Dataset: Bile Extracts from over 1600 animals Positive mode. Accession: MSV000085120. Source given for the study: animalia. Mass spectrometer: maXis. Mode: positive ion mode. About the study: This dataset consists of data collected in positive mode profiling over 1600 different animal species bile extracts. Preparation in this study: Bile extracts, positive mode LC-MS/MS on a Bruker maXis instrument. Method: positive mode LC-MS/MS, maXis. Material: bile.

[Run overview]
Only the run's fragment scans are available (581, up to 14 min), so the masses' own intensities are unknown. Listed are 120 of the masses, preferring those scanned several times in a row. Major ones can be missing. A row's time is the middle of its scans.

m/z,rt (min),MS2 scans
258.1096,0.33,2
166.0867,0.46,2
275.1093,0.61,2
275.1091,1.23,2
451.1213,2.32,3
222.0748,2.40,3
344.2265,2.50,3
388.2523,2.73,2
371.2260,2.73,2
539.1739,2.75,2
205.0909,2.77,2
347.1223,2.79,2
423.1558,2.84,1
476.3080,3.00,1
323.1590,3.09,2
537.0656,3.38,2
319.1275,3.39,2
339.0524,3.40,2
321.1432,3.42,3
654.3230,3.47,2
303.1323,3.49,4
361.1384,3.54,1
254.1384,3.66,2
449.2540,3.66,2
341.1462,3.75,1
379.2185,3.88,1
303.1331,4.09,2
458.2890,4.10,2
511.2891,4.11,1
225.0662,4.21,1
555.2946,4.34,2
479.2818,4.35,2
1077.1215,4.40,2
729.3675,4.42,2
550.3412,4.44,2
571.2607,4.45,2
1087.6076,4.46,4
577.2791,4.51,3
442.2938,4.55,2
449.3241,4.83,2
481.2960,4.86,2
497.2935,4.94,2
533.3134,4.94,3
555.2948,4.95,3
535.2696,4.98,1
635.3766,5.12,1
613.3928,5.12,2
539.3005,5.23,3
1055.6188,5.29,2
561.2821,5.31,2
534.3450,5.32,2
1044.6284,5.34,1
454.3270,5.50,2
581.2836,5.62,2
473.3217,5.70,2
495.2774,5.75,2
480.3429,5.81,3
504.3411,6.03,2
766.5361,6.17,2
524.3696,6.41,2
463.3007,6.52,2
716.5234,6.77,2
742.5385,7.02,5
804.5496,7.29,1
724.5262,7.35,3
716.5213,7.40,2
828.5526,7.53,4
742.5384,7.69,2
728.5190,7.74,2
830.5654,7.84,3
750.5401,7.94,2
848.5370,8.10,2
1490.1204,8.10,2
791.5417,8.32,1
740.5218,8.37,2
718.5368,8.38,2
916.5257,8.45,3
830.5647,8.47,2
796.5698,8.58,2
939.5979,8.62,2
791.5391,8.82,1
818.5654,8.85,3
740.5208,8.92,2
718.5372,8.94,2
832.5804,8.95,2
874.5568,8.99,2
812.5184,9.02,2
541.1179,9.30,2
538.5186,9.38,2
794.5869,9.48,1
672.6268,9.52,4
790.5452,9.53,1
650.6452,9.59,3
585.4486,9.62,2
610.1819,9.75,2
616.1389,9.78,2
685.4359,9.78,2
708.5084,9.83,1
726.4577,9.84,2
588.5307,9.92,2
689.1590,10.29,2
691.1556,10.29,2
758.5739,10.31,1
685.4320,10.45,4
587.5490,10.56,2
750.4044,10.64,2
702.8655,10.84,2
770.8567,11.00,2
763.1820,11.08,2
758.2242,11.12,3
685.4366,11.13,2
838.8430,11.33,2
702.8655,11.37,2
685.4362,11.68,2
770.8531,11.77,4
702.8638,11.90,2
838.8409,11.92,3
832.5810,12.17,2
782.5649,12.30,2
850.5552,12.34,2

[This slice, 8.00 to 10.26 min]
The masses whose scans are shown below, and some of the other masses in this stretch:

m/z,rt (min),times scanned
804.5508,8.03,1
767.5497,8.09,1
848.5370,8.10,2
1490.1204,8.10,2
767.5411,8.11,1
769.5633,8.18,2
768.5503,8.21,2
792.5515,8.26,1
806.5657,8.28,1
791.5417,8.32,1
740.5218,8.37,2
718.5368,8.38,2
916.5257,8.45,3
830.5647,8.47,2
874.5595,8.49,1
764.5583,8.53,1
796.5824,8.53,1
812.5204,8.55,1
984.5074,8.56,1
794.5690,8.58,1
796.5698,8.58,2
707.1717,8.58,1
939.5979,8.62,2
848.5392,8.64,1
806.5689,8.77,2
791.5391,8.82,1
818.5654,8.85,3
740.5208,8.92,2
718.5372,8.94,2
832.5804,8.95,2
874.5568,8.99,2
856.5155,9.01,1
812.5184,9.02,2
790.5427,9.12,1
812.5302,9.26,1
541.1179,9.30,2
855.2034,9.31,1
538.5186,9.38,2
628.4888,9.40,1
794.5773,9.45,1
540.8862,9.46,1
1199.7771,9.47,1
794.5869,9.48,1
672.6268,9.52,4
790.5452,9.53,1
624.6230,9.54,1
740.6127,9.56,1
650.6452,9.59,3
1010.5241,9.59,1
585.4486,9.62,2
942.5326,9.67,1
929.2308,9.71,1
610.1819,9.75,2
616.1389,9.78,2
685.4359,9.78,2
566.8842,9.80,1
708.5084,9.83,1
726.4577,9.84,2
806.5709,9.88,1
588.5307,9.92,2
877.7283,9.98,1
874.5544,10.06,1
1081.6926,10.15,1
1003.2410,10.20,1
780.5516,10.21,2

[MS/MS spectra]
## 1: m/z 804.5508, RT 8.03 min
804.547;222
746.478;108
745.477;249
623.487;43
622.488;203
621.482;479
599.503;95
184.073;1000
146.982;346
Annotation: Composition C44H80NNaO8P+; not identified further. Confidence 0.98. Likely class: Glycerophospholipids.
Annotated peaks: 146.982 C2H5NaO4P+ | 745.477 C41H71NaO8P+ | 804.547 C44H80NNaO8P+ (precursor)

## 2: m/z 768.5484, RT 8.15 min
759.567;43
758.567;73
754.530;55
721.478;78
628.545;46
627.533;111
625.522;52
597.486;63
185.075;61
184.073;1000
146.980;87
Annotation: Composition C43H79NO8P+; not identified further. Confidence 0.99. Likely class: Glycerophospholipids.
Annotated peaks: 184.073 C5H15NO4P+ | 627.533 C41H71O4+ | 754.530 C42H77NO8P+

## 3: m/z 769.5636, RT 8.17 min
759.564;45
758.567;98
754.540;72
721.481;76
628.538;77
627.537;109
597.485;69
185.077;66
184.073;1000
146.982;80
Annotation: Composition C41H83KN2O6P+; not identified further. Confidence 0.90. Likely class: Sphingolipids. This ion alone may not settle the call.

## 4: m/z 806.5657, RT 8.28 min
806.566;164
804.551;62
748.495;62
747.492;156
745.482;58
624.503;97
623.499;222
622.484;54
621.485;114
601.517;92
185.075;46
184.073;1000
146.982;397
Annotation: Ion C46H81NO8P+, likely [M+H]+ of C46H80NO8P; structure open. Confidence 0.92. Likely class: Glycerophospholipids.
Annotated peaks: 184.073 C5H15NO4P+ | 601.517 C39H69O4+ | 747.492 C43H72O8P+ | 806.566 C46H81NO8P+ (precursor)

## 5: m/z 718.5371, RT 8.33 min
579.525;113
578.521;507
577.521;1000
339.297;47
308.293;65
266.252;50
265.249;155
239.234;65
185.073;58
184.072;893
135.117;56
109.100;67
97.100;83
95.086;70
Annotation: Composition C39H77NO8P+; not identified further. Confidence 1.00. Likely class: Glycerophospholipids.
Annotated peaks: 95.086 C7H11+ | 97.100 C7H13+ | 109.100 C8H13+ | 135.117 C10H15+ | 184.072 C5H15NO4P+ | 308.293 C20H38NO+ | 577.521 C37H69O4+ | 578.521 C33H73NO4P+

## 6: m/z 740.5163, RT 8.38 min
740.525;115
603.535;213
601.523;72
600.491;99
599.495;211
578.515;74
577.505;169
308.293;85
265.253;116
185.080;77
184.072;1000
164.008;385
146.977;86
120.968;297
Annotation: Composition C39H76NNaO8P+; not identified further. Confidence 0.95. Likely class: Glycerophospholipids. This ion alone may not settle the call.
Annotated peaks: 120.968 C2H2O4P+ | 164.008 C2H8NNaO4P+ | 265.253 C18H33O+ | 603.535 C37H72NaO4+ | 740.525 C39H76NNaO8P+ (precursor)

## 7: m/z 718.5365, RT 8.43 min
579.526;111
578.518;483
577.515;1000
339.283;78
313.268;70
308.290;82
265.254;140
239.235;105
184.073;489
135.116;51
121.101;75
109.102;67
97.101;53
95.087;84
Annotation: Composition C39H77NO8P+; not identified further. Confidence 1.00. Likely class: Glycerophospholipids.
Annotated peaks: 95.087 C7H11+ | 97.101 C7H13+ | 109.102 C8H13+ | 121.101 C9H13+ | 135.116 C10H15+ | 184.073 C5H15NO4P+ | 239.235 C16H31O+ | 265.254 C18H33O+ | 577.515 C37H69O4+

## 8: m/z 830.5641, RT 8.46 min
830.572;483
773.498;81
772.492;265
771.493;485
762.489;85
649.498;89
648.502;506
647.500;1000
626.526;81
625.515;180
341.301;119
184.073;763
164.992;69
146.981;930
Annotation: Lipid PC 38:5 (C46H82NO8P, [M+Na]+); chains and positions are not fixed. Confidence 0.91.
Annotated peaks: 146.981 C2H5NaO4P+ | 164.992 C2H7NaO5P+ | 341.301 C21H41O3+ | 771.493 C43H73NaO8P+ | 772.492 C42H72NNaO8P+ | 830.572 C46H82NNaO8P+ (precursor)

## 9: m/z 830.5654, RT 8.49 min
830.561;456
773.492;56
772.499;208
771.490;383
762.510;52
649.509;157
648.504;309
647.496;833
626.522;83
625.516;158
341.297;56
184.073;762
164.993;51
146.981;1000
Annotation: Lipid PC 38:5 (C46H82NO8P, [M+Na]+); chains and positions are not fixed. Confidence 0.91.
Annotated peaks: 146.981 C2H5NaO4P+ | 648.504 C37H72NNaO4P+ | 771.490 C43H73NaO8P+ | 830.561 C46H82NNaO8P+ (precursor)

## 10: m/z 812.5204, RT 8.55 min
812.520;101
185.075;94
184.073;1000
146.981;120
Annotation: Composition C45H76NNaO8P+; not identified further. Confidence 0.90. Likely class: Glycerophospholipids. This ion alone may not settle the call.
Annotated peaks: 146.981 C2H5NaO4P+ | 812.520 C45H76NNaO8P+ (precursor)

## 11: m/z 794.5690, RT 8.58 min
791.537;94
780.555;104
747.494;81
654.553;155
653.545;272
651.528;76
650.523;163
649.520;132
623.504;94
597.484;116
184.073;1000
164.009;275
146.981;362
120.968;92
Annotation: Composition C45H81NO8P+; not identified further. Confidence 0.98. Likely class: Glycerophospholipids.
Annotated peaks: 120.968 C2H2O4P+ | 164.009 C4H7NO4P+ | 184.073 C5H15NO4P+ | 650.523 C39H73NO4P+ | 654.553 C39H77NO4P+ | 780.555 C44H79NO8P+

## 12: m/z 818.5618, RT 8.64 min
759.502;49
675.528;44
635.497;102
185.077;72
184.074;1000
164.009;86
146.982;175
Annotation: Composition C45H82NNaO8P+; not identified further. Confidence 0.94. Likely class: Glycerophospholipids.

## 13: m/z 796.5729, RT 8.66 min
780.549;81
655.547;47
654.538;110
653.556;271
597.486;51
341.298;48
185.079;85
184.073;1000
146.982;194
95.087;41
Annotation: Best ion formula, uncertain: C45H83NO8P+.
Annotated peaks: 184.073 C5H15NO4P+ | 780.549 C44H79NO8P+

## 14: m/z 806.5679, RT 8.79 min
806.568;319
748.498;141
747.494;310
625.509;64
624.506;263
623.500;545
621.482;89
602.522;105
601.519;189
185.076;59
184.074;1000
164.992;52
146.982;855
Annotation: Best ion formula, uncertain: C44H82NNaO8P+. Confidence 0.74. Likely class: Glycerophospholipids.
Annotated peaks: 146.982 C2H5NaO4P+ | 164.992 C2H7NaO5P+ | 747.494 C41H73NaO8P+ | 806.568 C44H82NNaO8P+ (precursor)

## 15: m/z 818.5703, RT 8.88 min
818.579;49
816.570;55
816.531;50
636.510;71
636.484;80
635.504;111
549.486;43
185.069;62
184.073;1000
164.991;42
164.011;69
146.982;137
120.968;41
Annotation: Best ion formula, uncertain: C47H81NO8P+.
Annotated peaks: 120.968 C2H2O4P+ | 184.073 C5H15NO4P+ | 549.486 C35H65O4+

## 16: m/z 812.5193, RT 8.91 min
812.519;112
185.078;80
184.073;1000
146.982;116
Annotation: Best ion formula, uncertain: C47H75NO8P+. A better scan would help confirm this. Confidence 0.78.
Annotated peaks: 184.073 C5H15NO4P+ | 812.519 C47H75NO8P+ (precursor)

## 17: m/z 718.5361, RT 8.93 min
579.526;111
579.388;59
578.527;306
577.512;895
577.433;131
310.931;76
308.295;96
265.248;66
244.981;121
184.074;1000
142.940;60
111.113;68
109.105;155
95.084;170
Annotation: Composition C39H77NO8P+; not identified further. Confidence 1.00. Likely class: Glycerophospholipids.
Annotated peaks: 95.084 C7H11+ | 308.295 C20H38NO+ | 578.527 C33H73NO4P+

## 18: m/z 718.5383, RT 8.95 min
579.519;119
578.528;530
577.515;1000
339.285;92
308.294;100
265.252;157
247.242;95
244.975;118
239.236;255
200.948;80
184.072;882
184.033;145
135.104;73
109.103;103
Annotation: Composition C39H77NO8P+; not identified further. Confidence 1.00. Likely class: Glycerophospholipids.
Annotated peaks: 109.103 C8H13+ | 184.072 C5H15NO4P+ | 239.236 C16H31O+ | 247.242 C18H31+ | 265.252 C18H33O+ | 308.294 C20H38NO+ | 577.515 C37H69O4+ | 578.528 C33H73NO4P+

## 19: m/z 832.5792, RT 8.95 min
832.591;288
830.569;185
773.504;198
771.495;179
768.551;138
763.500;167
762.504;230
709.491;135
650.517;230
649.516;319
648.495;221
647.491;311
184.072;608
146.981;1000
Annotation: Best ion formula, uncertain: C48H83NO8P+. Confidence 0.76. Likely class: Glycerophospholipids.
Annotated peaks: 184.072 C5H15NO4P+ | 762.504 C43H73NO8P+ | 768.551 C43H79NO8P+ | 773.504 C45H74O8P+ | 832.591 C48H83NO8P+ (precursor)

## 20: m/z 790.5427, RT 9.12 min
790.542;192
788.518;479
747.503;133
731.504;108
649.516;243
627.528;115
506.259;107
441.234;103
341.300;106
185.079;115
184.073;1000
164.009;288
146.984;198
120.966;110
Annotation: Best ion formula, uncertain: C45H77NO8P+. A better scan would help confirm this. Confidence 0.71.
Annotated peaks: 146.984 C4H4O4P+ | 164.009 C4H7NO4P+ | 184.073 C5H15NO4P+ | 731.504 C43H72O7P+ | 790.542 C45H77NO8P+ (precursor)

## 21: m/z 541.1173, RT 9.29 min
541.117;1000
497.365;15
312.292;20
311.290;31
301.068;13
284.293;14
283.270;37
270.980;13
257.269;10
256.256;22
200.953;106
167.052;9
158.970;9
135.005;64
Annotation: Reads as siloxane background ion. A better scan would help confirm this. Confidence 0.93.

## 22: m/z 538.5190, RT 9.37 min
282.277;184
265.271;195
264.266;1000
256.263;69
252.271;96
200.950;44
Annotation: Level 3: Cer 18:1;O2/16:0 | C34H67NO3 | [M+H]+. Double-bond positions are not determined.
Annotated peaks: 256.263 C16H34NO+ | 264.266 C18H34N+ | 282.277 C18H36NO+

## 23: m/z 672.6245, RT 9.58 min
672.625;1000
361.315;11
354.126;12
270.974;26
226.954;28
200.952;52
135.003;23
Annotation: Reads as inorganic or metal-containing ion. A better scan would help confirm this. Confidence 0.78.

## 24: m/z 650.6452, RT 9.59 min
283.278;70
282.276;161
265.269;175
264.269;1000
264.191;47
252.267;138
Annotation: The fragments point to ceramide: Cer 18:1;O2/24:0, C42H83NO3, [M+H]+.
Annotated peaks: 252.267 C17H34N+ | 264.269 C18H34N+ | 282.276 C18H36NO+

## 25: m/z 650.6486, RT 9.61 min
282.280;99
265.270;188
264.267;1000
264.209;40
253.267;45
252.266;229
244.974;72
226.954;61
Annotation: Tentatively the lipid Cer 42:1;O2 (C42H83NO3, [M+H]+). Confidence 0.59.
Annotated peaks: 252.266 C17H34N+ | 264.267 C18H34N+ | 282.280 C18H36NO+

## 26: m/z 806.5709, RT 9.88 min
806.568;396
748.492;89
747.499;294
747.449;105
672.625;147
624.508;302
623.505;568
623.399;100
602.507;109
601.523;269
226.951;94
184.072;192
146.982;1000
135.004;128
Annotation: Best ion formula, uncertain: C46H81NO8P+. Confidence 0.76. Likely class: Glycerophospholipids.
Annotated peaks: 184.072 C5H15NO4P+ | 601.523 C39H69O4+ | 747.499 C43H72O8P+ | 748.492 C42H71NO8P+ | 806.568 C46H81NO8P+ (precursor)

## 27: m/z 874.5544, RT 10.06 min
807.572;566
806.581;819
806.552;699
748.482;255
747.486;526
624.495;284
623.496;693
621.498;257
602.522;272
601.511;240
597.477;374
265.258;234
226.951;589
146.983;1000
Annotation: Best ion formula, uncertain: C47H82NNaO10P+. This ion alone may not settle the call. Confidence 0.61.
Annotated peaks: 146.983 C4H4O4P+

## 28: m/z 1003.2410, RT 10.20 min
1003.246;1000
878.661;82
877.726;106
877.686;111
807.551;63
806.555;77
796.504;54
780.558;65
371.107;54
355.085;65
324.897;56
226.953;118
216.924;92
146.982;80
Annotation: Reads as siloxane background ion. A better scan would help confirm this. Confidence 0.93.

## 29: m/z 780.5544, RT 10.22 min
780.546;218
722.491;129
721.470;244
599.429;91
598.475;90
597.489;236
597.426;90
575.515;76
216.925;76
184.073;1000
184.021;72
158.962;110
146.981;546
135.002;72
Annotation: Best ion formula, uncertain: C42H80NNaO8P+. Confidence 0.62. Likely class: Glycerophospholipids.
Annotated peaks: 146.981 C2H5NaO4P+ | 184.021 C5H7NNaO5+ | 721.470 C39H71NaO8P+ | 780.546 C42H80NNaO8P+ (precursor)

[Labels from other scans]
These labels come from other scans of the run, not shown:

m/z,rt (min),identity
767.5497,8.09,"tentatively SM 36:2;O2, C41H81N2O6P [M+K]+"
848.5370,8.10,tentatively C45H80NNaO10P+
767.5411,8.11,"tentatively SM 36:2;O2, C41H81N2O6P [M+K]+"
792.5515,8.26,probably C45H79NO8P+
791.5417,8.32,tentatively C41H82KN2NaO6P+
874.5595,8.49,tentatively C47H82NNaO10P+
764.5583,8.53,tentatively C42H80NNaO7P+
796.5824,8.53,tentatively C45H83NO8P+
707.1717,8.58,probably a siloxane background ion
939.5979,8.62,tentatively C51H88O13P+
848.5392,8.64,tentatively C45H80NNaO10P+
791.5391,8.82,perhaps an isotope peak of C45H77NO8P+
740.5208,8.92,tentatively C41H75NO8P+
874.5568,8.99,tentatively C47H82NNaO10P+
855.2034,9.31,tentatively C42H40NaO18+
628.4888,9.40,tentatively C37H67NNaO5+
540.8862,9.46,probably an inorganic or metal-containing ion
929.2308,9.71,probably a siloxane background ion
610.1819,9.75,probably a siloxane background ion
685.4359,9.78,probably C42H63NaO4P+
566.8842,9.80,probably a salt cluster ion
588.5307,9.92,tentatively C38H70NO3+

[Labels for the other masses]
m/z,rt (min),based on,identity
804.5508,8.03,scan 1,C44H80NNaO8P+
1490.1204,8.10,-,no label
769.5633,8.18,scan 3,probably C41H83KN2O6P+
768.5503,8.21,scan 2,C43H79NO8P+
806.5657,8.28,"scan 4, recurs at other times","probably C46H80NO8P [M+H]+ (perhaps background, or a peak's tail)"
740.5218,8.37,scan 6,probably C39H76NNaO8P+
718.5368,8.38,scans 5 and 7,C39H77NO8P+
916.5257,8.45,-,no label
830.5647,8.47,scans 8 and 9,"PC 38:5, C46H82NO8P [M+Na]+"
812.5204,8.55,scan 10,probably C45H76NNaO8P+
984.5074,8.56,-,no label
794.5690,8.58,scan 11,C45H81NO8P+
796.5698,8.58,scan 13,tentatively C45H83NO8P+
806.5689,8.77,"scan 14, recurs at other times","tentatively C44H82NNaO8P+ (perhaps background, or a peak's tail)"
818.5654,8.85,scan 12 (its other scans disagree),C45H82NNaO8P+
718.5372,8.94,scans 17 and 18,C39H77NO8P+
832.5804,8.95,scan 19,tentatively C48H83NO8P+
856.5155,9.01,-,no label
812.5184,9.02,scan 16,tentatively C47H75NO8P+
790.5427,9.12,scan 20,tentatively C45H77NO8P+
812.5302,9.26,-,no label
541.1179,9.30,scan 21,probably a siloxane background ion
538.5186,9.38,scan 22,"Cer 18:1;O2/16:0, C34H67NO3 [M+H]+"
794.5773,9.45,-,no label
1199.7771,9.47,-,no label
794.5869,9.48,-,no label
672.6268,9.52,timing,probably [M+Na]+ of the molecule that gives 650.6452 (Cer 18:1;O2/24:0)
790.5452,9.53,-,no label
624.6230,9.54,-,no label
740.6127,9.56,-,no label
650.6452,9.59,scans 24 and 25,"Cer 18:1;O2/24:0, C42H83NO3 [M+H]+"
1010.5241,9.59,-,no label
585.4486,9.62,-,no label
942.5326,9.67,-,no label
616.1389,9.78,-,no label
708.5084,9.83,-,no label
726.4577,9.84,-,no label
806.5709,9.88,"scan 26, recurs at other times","tentatively C46H81NO8P+ (perhaps background, or a peak's tail)"
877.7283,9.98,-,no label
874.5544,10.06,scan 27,tentatively C47H82NNaO10P+
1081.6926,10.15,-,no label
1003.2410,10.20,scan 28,probably a siloxane background ion
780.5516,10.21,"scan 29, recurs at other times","tentatively C42H80NNaO8P+ (perhaps background, or a peak's tail)"

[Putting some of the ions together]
- At 9.59 min, 2 masses probably come from one molecule, Cer 18:1;O2/24:0 (C42H83NO3): 650.6452 [M+H]+ and 672.6268 [M+Na]+.